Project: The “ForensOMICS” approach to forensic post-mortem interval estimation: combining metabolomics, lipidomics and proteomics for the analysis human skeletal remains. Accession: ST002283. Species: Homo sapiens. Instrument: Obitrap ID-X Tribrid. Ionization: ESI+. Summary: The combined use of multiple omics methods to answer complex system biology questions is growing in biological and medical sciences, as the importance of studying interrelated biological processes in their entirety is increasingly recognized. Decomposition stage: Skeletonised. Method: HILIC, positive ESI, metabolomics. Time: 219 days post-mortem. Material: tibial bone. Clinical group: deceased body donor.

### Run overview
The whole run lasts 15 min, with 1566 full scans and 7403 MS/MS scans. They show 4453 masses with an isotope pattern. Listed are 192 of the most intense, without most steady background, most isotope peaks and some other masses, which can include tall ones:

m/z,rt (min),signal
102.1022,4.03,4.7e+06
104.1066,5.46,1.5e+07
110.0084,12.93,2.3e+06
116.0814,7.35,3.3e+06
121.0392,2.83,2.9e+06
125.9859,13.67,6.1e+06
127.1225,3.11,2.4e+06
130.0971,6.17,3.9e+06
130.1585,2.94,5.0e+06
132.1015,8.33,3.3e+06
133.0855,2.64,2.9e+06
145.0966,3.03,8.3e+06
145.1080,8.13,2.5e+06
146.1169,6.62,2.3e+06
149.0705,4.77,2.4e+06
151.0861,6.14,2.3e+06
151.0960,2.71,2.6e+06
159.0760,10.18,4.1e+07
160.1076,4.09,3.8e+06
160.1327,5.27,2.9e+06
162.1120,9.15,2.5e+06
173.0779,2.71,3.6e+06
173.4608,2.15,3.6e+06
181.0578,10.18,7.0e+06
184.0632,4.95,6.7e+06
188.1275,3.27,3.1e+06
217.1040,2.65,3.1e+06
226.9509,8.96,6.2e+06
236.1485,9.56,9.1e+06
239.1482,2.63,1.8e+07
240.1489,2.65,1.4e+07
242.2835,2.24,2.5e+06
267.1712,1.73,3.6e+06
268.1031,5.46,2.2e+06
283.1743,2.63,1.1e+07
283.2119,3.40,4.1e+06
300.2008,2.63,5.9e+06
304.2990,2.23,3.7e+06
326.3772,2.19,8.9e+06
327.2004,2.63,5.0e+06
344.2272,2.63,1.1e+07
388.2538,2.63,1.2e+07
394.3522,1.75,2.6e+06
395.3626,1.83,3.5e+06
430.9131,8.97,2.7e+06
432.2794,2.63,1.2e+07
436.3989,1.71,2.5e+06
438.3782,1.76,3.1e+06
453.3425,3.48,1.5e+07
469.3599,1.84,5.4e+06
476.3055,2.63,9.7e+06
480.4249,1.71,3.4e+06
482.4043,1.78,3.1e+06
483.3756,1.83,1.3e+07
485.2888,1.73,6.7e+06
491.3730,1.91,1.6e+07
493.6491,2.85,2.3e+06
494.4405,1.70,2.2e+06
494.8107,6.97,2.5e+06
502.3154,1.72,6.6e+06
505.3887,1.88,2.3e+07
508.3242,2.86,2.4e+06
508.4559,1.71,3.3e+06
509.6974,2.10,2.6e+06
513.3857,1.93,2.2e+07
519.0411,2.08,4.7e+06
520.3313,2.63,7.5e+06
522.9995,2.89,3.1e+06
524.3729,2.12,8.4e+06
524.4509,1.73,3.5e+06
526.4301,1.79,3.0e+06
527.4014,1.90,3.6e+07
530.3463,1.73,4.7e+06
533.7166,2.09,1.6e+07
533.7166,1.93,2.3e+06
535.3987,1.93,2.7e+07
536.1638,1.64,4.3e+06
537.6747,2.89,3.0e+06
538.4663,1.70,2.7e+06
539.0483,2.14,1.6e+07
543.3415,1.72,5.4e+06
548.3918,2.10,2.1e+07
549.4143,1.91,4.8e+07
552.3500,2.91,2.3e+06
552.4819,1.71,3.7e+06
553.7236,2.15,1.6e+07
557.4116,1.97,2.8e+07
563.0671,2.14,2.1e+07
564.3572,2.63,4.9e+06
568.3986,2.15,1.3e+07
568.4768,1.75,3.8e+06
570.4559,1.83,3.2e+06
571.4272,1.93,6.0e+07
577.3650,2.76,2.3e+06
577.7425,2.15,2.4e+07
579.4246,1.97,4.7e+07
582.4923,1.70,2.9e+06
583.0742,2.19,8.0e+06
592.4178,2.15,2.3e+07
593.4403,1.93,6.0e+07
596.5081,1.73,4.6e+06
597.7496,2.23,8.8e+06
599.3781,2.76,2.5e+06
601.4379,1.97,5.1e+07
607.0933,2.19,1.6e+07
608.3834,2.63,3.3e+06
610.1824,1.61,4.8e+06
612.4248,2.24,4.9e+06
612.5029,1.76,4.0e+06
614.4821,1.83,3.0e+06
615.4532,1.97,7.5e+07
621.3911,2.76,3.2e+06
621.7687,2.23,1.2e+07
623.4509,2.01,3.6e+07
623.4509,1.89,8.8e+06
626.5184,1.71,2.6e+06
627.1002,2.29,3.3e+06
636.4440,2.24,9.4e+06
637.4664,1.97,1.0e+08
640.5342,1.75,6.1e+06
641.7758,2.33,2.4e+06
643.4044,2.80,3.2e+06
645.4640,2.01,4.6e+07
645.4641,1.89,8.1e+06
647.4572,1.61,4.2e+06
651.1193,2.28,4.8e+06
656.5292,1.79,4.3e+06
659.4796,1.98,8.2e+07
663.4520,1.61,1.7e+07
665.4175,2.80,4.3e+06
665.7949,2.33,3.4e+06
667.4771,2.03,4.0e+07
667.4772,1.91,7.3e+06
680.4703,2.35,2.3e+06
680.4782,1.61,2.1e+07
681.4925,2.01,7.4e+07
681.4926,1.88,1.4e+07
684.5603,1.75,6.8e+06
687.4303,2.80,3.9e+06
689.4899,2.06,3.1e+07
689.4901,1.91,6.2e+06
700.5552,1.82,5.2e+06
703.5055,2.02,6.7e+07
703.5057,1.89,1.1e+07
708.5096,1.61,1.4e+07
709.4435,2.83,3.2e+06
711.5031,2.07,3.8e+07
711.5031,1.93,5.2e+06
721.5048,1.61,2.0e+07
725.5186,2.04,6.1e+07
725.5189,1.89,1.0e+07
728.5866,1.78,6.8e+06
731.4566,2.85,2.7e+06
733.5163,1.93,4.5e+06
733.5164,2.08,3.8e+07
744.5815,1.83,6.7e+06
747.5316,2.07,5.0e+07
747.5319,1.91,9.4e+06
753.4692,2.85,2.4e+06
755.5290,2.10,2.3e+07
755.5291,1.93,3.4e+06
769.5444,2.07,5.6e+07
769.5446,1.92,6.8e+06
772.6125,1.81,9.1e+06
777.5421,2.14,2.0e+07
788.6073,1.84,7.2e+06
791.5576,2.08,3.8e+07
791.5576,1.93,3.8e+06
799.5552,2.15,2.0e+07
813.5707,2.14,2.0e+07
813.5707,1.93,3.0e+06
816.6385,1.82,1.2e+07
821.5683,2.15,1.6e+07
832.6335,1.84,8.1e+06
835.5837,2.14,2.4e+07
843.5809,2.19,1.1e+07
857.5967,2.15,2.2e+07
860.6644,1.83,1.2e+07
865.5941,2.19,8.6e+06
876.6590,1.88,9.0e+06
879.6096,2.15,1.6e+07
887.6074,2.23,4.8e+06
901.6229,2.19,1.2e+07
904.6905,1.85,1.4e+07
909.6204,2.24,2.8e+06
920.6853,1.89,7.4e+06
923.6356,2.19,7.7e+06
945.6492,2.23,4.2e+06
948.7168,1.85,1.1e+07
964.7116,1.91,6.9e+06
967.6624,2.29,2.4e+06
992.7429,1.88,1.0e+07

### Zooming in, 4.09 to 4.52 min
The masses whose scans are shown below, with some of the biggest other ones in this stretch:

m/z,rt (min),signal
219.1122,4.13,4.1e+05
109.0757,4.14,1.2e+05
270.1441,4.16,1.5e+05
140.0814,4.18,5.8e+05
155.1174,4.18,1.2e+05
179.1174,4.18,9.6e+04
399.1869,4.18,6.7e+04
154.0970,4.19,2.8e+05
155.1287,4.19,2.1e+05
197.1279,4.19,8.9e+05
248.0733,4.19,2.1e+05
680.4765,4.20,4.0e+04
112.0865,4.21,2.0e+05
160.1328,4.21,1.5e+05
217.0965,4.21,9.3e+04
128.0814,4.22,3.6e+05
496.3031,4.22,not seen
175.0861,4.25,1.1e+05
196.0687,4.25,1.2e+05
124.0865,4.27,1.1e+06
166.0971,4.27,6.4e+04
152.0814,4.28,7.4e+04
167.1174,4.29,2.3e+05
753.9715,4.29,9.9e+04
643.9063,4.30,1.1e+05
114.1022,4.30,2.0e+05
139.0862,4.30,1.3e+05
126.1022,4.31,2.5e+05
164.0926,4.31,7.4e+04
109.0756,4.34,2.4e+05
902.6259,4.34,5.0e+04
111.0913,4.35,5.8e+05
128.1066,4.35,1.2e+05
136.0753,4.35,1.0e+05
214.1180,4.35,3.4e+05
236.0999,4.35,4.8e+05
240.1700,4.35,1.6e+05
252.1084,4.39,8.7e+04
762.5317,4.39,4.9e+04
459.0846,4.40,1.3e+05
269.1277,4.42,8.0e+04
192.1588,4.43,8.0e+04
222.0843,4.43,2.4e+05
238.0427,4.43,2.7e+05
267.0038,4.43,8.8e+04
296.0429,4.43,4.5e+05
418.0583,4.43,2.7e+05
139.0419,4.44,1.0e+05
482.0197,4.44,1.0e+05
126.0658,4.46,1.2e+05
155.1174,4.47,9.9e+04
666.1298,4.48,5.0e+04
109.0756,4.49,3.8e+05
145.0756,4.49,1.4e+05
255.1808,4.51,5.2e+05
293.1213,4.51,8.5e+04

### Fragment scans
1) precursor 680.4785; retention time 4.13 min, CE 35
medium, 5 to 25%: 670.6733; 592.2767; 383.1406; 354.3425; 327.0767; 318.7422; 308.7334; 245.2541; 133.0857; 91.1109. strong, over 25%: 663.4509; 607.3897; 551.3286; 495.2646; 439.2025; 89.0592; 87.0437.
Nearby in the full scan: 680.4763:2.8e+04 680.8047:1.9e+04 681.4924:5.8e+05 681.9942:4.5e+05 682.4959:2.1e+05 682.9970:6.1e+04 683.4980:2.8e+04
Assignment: C42H67NO4P+; most likely C42H63O4P as [M+NH4]+. No structure assigned.
Peak assignments: 663.4509: C42H64O4P+ (NH3 lost); 607.3897: C38H56O4P+ (C4H11N lost); 495.2646: C30H40O4P+; 439.2025: C26H32O4P+; 327.0767: C18H16O4P+

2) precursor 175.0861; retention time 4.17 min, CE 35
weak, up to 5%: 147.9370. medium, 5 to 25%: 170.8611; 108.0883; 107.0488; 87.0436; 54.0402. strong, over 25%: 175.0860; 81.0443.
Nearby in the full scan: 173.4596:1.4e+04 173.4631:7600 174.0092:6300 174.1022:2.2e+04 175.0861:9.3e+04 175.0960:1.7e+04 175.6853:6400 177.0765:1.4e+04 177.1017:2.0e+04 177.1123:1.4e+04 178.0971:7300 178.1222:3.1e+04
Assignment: C10H11N2O+; most likely C10H10N2O as [M+H]+. No structure assigned.
Chance of each structure for C10H10N2O [M+H]+: 0.08 4-(1H-pyrazol-5-ylmethyl)phenol, Oc1ccc(Cc2ccn[nH]2)cc1; 0.05 3-(1H-pyrazol-4-ylmethyl)phenol, Oc1cccc(Cc2cn[nH]c2)c1; 0.03 3-(1H-imidazol-2-ylmethyl)phenol, Oc1cccc(Cc2ncc[nH]2)c1; 0.84 none of these
Peak assignments: 175.0860: C10H11N2O+ (precursor); 107.0488: C7H7O+ (C3H4N2 lost); 81.0443: C4H5N2+ (C6H6O lost)

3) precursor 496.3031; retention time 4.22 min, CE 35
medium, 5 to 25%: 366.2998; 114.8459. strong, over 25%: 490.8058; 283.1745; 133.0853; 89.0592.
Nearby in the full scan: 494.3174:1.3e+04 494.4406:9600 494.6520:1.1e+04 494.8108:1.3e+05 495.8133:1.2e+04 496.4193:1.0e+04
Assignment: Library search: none. No formula scored well.

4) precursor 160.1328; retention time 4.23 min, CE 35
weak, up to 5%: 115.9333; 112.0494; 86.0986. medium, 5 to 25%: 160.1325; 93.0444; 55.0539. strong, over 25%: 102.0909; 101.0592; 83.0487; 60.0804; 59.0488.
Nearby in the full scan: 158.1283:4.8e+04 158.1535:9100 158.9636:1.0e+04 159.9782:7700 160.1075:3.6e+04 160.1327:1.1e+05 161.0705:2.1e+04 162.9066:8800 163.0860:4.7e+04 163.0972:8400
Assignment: The ion is C8H18NO2+.
Chance of each structure for C8H18NO2 [M]+: 0.46 (2-hydroxy-4-oxopentyl)-trimethylazanium, CC(=O)CC(O)C[N+](C)(C)C; 0.54 none of these
Peak assignments: 160.1325: C8H18NO2+ (precursor); 102.0909: C5H12NO+ (C3H6O lost); 101.0592: C5H9O2+ (C3H9N lost); 83.0487: C5H7O+; 60.0804: C3H10N+; 59.0488: C3H7O+; 55.0539: C4H7+

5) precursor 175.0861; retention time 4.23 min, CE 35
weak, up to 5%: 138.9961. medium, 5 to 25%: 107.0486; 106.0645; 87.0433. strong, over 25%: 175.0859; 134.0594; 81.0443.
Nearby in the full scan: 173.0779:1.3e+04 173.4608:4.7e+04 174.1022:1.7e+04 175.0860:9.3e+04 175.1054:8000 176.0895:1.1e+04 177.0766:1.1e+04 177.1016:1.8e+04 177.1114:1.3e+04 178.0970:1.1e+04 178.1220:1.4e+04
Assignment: The ion is C10H11N2O+.
Peak assignments: 175.0859: C10H11N2O+ (precursor); 134.0594: C8H8NO+ (C2H3N lost); 107.0486: C7H7O+ (C3H4N2 lost); 106.0645: C7H8N+ (C3H3NO lost); 81.0443: C4H5N2+ (C6H6O lost)

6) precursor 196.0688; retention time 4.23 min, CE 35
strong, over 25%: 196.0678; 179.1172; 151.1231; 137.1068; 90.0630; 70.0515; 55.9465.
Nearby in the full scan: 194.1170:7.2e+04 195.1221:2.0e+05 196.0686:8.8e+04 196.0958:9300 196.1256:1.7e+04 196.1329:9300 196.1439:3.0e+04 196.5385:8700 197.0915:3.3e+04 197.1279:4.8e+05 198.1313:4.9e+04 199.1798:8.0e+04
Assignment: The ion is C6H11N3NaO3+. This ion alone may not settle the call.

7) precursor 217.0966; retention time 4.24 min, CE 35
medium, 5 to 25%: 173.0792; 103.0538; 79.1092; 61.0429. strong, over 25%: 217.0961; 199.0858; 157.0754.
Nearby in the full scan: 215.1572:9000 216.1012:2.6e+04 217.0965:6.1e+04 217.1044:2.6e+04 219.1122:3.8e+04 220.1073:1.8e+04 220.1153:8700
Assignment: C12H13N2O2+; most likely C12H12N2O2 as [M+H]+. No structure assigned. Class: Azoles.
Chance of each structure for C12H12N2O2 [M+H]+: 0.44 3-(5-phenyl-1H-imidazol-2-yl)propanoic acid, O=C(O)CCc1ncc(-c2ccccc2)[nH]1; 0.56 none of these
Peak assignments: 217.0961: C12H13N2O2+ (precursor); 199.0858: C12H11N2O+ (H2O lost); 157.0754: C10H9N2+ (C2H4O2 lost); 103.0538: C8H7+

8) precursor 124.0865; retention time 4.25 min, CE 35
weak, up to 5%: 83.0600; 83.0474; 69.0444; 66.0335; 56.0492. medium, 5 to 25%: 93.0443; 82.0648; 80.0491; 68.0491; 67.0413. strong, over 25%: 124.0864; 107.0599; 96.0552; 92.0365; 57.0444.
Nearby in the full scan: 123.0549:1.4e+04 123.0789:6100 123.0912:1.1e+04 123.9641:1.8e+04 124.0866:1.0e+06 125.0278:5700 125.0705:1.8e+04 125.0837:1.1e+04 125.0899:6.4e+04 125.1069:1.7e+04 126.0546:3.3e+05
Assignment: The ion is C6H10N3+.
Peak assignments: 124.0864: C6H10N3+ (precursor); 107.0599: C6H7N2+ (NH3 lost); 96.0552: C4H6N3+ (C2H4 lost); 93.0443: C5H5N2+ (CH5N lost); 92.0365: C5H4N2+•; 82.0648: C5H8N+ (CH2N2 lost); 80.0491: C5H6N+ (CH4N2 lost); 68.0491: C4H6N+ (C2H4N2 lost); 57.0444: C2H5N2+ (C4H5N lost)

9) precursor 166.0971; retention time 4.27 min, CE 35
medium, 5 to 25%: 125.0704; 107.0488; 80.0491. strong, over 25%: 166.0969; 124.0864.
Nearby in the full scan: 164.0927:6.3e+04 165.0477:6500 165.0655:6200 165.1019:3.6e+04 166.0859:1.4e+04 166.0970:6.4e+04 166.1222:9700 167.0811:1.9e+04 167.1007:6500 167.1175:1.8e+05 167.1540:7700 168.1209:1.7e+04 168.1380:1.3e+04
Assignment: C8H12N3O+; most likely C8H11N3O as [M+H]+. No structure assigned.
Chance of each structure for C8H11N3O [M+H]+: 0.07 CC(=O)Nc1cc(C)cc(N)n1 (in silico); 0.03 CC(=O)Nc1ccc(C)c(N)n1 (in silico); 0.90 none of these
Peak assignments: 166.0969: C8H12N3O+ (precursor); 125.0704: C6H9N2O+ (C2H3N lost); 124.0864: C6H10N3+ (C2H2O lost); 107.0488: C7H7O+ (CH5N3 lost); 80.0491: C5H6N+ (C3H6N2O lost)

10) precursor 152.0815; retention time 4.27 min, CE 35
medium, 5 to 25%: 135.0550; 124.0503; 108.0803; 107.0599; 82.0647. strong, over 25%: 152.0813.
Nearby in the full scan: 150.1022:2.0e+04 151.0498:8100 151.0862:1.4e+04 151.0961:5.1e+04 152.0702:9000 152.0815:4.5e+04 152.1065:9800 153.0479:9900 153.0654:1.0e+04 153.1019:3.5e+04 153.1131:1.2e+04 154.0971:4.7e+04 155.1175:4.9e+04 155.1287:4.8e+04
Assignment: The ion is C7H10N3O+.
Peak assignments: 152.0813: C7H10N3O+ (precursor); 135.0550: C7H7N2O+ (NH3 lost); 124.0503: C5H6N3O+ (C2H4 lost); 107.0599: C6H7N2+ (CH3NO lost); 82.0647: C5H8N+ (C2H2N2O lost)

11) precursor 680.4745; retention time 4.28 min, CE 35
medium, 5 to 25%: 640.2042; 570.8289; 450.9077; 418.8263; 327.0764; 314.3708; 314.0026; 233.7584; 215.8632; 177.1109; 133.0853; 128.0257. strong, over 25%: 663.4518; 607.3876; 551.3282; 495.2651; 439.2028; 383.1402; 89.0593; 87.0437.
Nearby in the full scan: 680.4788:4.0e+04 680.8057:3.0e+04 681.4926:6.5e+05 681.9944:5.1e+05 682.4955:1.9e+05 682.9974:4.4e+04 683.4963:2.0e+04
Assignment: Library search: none. No formula scored well.

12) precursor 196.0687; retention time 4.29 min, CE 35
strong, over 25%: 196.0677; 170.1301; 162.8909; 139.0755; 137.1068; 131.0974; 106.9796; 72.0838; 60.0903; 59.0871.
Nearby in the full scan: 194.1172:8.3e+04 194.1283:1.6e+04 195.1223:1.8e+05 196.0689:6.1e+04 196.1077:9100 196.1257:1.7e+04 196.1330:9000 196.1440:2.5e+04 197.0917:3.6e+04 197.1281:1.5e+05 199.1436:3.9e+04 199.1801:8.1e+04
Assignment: The ion is C6H11N3NaO3+. This ion alone may not settle the call. Much of the strong signal is not assigned to this ion.

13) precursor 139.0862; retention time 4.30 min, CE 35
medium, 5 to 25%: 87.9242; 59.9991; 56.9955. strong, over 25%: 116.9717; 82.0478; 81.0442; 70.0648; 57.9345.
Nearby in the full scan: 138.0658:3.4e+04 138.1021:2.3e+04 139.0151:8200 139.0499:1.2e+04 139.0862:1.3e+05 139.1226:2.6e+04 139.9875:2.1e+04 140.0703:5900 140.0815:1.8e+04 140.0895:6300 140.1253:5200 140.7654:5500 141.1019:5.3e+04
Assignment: Best ion formula, uncertain: C7H11N2O+. Much of the strong signal is not assigned to this ion.

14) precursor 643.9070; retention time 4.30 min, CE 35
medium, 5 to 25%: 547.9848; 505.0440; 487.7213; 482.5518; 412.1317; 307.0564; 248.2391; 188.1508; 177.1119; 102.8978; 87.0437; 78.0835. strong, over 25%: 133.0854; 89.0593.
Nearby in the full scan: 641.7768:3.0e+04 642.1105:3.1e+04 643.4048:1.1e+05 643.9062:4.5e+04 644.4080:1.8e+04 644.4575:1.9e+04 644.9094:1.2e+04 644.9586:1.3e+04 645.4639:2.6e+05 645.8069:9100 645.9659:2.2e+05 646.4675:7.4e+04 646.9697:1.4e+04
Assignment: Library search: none. No formula scored well. The spectrum may be mixed.

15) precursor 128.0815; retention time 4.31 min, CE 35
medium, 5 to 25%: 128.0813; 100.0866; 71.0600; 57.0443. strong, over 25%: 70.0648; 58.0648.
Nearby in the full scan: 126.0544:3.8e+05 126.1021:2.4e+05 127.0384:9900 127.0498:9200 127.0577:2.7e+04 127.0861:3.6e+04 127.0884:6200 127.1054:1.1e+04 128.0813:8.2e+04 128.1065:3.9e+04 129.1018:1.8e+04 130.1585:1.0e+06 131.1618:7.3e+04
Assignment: C5H10N3O+; most likely C5H9N3O as [M+H]+. No structure assigned.
Chance of each structure for C5H9N3O [M+H]+: 0.15 2-imino-1,5-dimethylimidazolidin-4-one, CC1C(=O)NC(=N)N1C; 0.85 none of these
Peak assignments: 128.0813: C5H10N3O+ (precursor); 100.0866: C4H10N3+ (CO lost); 71.0600: C3H7N2+ (C2H3NO lost); 70.0648: C4H8N+ (CH2N2O lost); 58.0648: C3H8N+ (C2H2N2O lost); 57.0443: C2H5N2+ (C3H5NO lost)

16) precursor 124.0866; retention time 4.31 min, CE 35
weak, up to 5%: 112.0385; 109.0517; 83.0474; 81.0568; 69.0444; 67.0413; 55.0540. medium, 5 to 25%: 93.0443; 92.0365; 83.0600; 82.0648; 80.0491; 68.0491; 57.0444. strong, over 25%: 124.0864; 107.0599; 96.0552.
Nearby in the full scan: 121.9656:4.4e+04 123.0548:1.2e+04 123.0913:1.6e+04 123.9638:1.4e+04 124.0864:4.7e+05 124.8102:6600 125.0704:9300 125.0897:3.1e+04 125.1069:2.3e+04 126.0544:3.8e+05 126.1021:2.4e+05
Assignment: The ion is C6H10N3+.
Peak assignments: 124.0864: C6H10N3+ (precursor); 107.0599: C6H7N2+ (NH3 lost); 96.0552: C4H6N3+ (C2H4 lost); 93.0443: C5H5N2+ (CH5N lost); 92.0365: C5H4N2+•; 83.0600: C4H7N2+ (C2H3N lost); 82.0648: C5H8N+ (CH2N2 lost); 80.0491: C5H6N+ (CH4N2 lost); 69.0444: C3H5N2+ (C3H5N lost); 68.0491: C4H6N+ (C2H4N2 lost); 57.0444: C2H5N2+ (C4H5N lost); 55.0540: C4H7+ (C2H3N3 lost)

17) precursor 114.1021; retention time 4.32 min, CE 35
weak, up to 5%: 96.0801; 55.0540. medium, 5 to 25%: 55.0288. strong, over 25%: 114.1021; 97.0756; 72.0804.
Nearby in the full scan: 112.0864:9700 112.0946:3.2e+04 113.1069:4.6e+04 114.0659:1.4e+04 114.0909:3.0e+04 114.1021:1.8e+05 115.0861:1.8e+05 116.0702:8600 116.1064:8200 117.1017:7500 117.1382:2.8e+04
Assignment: C5H12N3+; most likely C5H11N3 as [M+H]+. No structure assigned.
Chance of each structure for C5H11N3 [M+H]+: 0.45 pyrrolidine-1-carboximidamide, N=C(N)N1CCCC1; 0.04 4,5,6,7-tetrahydro-1H-1,3-diazepin-2-amine, NC1=NCCCCN1; 0.51 none of these
Peak assignments: 114.1021: C5H12N3+ (precursor); 97.0756: C5H9N2+ (NH3 lost); 72.0804: C4H10N+ (CH2N2 lost); 55.0540: C4H7+ (CH5N3 lost); 55.0288: C2H3N2+ (C3H9N lost)

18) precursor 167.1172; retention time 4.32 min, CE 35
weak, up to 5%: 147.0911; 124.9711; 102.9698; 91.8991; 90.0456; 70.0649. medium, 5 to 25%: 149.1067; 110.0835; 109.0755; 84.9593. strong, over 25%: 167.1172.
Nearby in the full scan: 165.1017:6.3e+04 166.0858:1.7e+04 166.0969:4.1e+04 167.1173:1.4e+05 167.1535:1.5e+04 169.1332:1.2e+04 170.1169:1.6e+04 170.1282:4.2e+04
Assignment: C9H15N2O+; most likely C9H14N2O as [M+H]+. No structure assigned.
Peak assignments: 167.1172: C9H15N2O+ (precursor); 149.1067: C9H13N2+ (H2O lost); 109.0755: C6H9N2+ (C3H6O lost); 90.0456: C7H6+•; 70.0649: C4H8N+ (C5H7NO lost)

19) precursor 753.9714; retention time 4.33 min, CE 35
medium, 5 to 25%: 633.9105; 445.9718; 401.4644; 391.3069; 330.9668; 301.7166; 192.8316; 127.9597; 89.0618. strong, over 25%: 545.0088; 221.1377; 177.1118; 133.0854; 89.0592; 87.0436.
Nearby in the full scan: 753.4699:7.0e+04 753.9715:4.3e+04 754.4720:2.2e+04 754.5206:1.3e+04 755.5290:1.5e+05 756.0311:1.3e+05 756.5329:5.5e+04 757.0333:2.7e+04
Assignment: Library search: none. No formula scored well. The spectrum may be mixed.

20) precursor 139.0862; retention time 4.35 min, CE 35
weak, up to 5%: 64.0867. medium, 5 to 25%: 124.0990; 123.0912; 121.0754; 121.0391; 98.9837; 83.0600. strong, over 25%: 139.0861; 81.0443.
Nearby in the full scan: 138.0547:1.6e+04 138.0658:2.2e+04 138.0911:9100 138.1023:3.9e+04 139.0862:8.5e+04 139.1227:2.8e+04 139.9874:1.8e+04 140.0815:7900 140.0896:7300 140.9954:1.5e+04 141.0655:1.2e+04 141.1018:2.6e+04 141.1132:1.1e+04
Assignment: The ion is C7H11N2O+.
Peak assignments: 139.0861: C7H11N2O+ (precursor); 121.0754: C7H9N2+ (H2O lost); 83.0600: C4H7N2+ (C3H4O lost); 81.0443: C4H5N2+ (C3H6O lost)

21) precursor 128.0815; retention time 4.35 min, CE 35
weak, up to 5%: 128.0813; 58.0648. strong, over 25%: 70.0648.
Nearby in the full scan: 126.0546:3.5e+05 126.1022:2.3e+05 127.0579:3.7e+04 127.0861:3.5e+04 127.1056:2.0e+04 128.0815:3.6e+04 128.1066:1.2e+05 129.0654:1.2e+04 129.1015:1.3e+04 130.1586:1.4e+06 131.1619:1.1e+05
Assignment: C5H10N3O+; most likely C5H9N3O as [M+H]+. No structure assigned. The spectrum may be mixed.
Chance of each structure for C5H9N3O [M+H]+: 0.15 2-imino-1,5-dimethylimidazolidin-4-one, CC1C(=O)NC(=N)N1C; 0.85 none of these
Peak assignments: 128.0813: C5H10N3O+ (precursor); 70.0648: C4H8N+ (CH2N2O lost); 58.0648: C3H8N+ (C2H2N2O lost)

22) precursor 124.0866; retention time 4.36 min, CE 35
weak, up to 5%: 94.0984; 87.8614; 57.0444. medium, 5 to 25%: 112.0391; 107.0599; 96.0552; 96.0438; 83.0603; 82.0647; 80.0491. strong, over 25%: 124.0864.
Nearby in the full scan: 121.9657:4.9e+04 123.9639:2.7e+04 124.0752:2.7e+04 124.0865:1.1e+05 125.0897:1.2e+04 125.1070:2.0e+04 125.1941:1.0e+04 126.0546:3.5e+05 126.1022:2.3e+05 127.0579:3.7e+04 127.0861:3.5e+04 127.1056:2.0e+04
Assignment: C6H10N3+; most likely C6H9N3 as [M+H]+. No structure assigned.
Chance of each structure for C6H9N3 [M+H]+: 0.30 5-cyclopropyl-1H-pyrazol-3-amine, Nc1cc(C2CC2)[nH]n1; 0.15 5-prop-2-enyl-1H-imidazol-2-amine, C=CCc1cnc(N)[nH]1; 0.55 none of these
Peak assignments: 124.0864: C6H10N3+ (precursor); 107.0599: C6H7N2+ (NH3 lost); 96.0552: C4H6N3+ (C2H4 lost); 83.0603: C4H7N2+ (C2H3N lost); 82.0647: C5H8N+ (CH2N2 lost); 80.0491: C5H6N+ (CH4N2 lost); 57.0444: C2H5N2+ (C4H5N lost)

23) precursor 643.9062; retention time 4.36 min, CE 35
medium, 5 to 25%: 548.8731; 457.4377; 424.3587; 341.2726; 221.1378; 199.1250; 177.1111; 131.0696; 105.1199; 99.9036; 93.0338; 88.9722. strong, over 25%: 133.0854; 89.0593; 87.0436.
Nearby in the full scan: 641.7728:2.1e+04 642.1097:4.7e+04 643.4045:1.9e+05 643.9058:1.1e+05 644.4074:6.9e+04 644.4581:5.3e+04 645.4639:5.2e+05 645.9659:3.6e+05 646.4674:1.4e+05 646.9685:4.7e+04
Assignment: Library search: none. No formula scored well. The spectrum may be mixed.

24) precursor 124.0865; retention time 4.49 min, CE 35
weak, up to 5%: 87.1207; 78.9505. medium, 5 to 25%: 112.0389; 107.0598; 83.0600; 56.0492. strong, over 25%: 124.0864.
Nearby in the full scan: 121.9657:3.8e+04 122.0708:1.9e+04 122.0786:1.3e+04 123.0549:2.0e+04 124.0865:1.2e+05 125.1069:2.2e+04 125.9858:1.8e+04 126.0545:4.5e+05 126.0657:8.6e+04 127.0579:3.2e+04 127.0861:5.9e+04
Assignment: The ion is C6H10N3+.
Peak assignments: 124.0864: C6H10N3+ (precursor); 107.0598: C6H7N2+ (NH3 lost); 83.0600: C4H7N2+ (C2H3N lost); 56.0492: C3H6N+ (C3H4N2 lost)

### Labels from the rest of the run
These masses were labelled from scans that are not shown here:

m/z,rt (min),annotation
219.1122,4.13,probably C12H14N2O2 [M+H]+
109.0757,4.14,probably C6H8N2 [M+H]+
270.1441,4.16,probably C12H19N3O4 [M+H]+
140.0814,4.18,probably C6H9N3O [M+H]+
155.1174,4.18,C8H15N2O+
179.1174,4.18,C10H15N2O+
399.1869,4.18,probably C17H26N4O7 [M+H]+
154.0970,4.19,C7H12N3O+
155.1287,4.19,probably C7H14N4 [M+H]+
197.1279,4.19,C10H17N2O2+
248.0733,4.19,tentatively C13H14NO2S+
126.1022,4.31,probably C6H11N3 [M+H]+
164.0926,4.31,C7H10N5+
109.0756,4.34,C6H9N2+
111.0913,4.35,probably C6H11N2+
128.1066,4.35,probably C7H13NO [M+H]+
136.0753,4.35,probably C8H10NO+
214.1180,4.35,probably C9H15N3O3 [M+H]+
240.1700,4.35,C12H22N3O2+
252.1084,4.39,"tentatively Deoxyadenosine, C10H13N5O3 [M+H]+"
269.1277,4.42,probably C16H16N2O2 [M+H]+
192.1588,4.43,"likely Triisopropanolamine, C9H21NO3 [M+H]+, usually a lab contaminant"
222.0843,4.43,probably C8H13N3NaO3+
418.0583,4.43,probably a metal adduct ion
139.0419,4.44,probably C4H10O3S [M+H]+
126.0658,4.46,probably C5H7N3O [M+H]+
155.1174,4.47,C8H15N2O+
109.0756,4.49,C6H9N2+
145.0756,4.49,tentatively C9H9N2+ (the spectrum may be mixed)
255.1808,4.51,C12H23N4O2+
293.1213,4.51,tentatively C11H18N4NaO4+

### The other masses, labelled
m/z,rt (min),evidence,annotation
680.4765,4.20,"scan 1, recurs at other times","probably C42H63O4P [M+NH4]+ (perhaps background, or a peak's tail)"
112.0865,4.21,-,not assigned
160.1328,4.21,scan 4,C8H18NO2+
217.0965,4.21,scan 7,probably C12H12N2O2 [M+H]+
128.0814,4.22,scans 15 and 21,probably C5H9N3O [M+H]+
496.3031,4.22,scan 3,not assigned
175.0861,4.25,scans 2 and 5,probably C10H10N2O [M+H]+
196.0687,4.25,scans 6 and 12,probably C6H11N3NaO3+
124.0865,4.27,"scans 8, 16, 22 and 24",probably C6H9N3 [M+H]+
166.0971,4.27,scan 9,probably C8H11N3O [M+H]+
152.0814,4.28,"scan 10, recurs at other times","C7H10N3O+ (perhaps background, or a peak's tail)"
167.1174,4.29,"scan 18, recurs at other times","probably C9H14N2O [M+H]+ (perhaps background, or a peak's tail)"
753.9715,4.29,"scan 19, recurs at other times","not assigned (perhaps background, or a peak's tail)"
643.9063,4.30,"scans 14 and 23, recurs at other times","not assigned (perhaps background, or a peak's tail)"
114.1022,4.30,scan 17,probably C5H11N3 [M+H]+
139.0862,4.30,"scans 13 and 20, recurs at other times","tentatively C7H11N2O+ (the spectrum may be mixed) (perhaps background, or a peak's tail)"
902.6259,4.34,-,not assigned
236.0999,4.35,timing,probably [M+Na]+ of the molecule that gives 214.1180 (C9H15N3O3)
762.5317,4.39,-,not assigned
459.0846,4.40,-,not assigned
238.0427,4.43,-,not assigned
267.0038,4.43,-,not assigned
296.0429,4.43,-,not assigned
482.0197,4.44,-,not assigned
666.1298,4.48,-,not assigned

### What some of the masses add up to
- At 4.35 min, 2 masses probably come from one molecule, C9H15N3O3: 214.1180 [M+H]+ and 236.0999 [M+Na]+.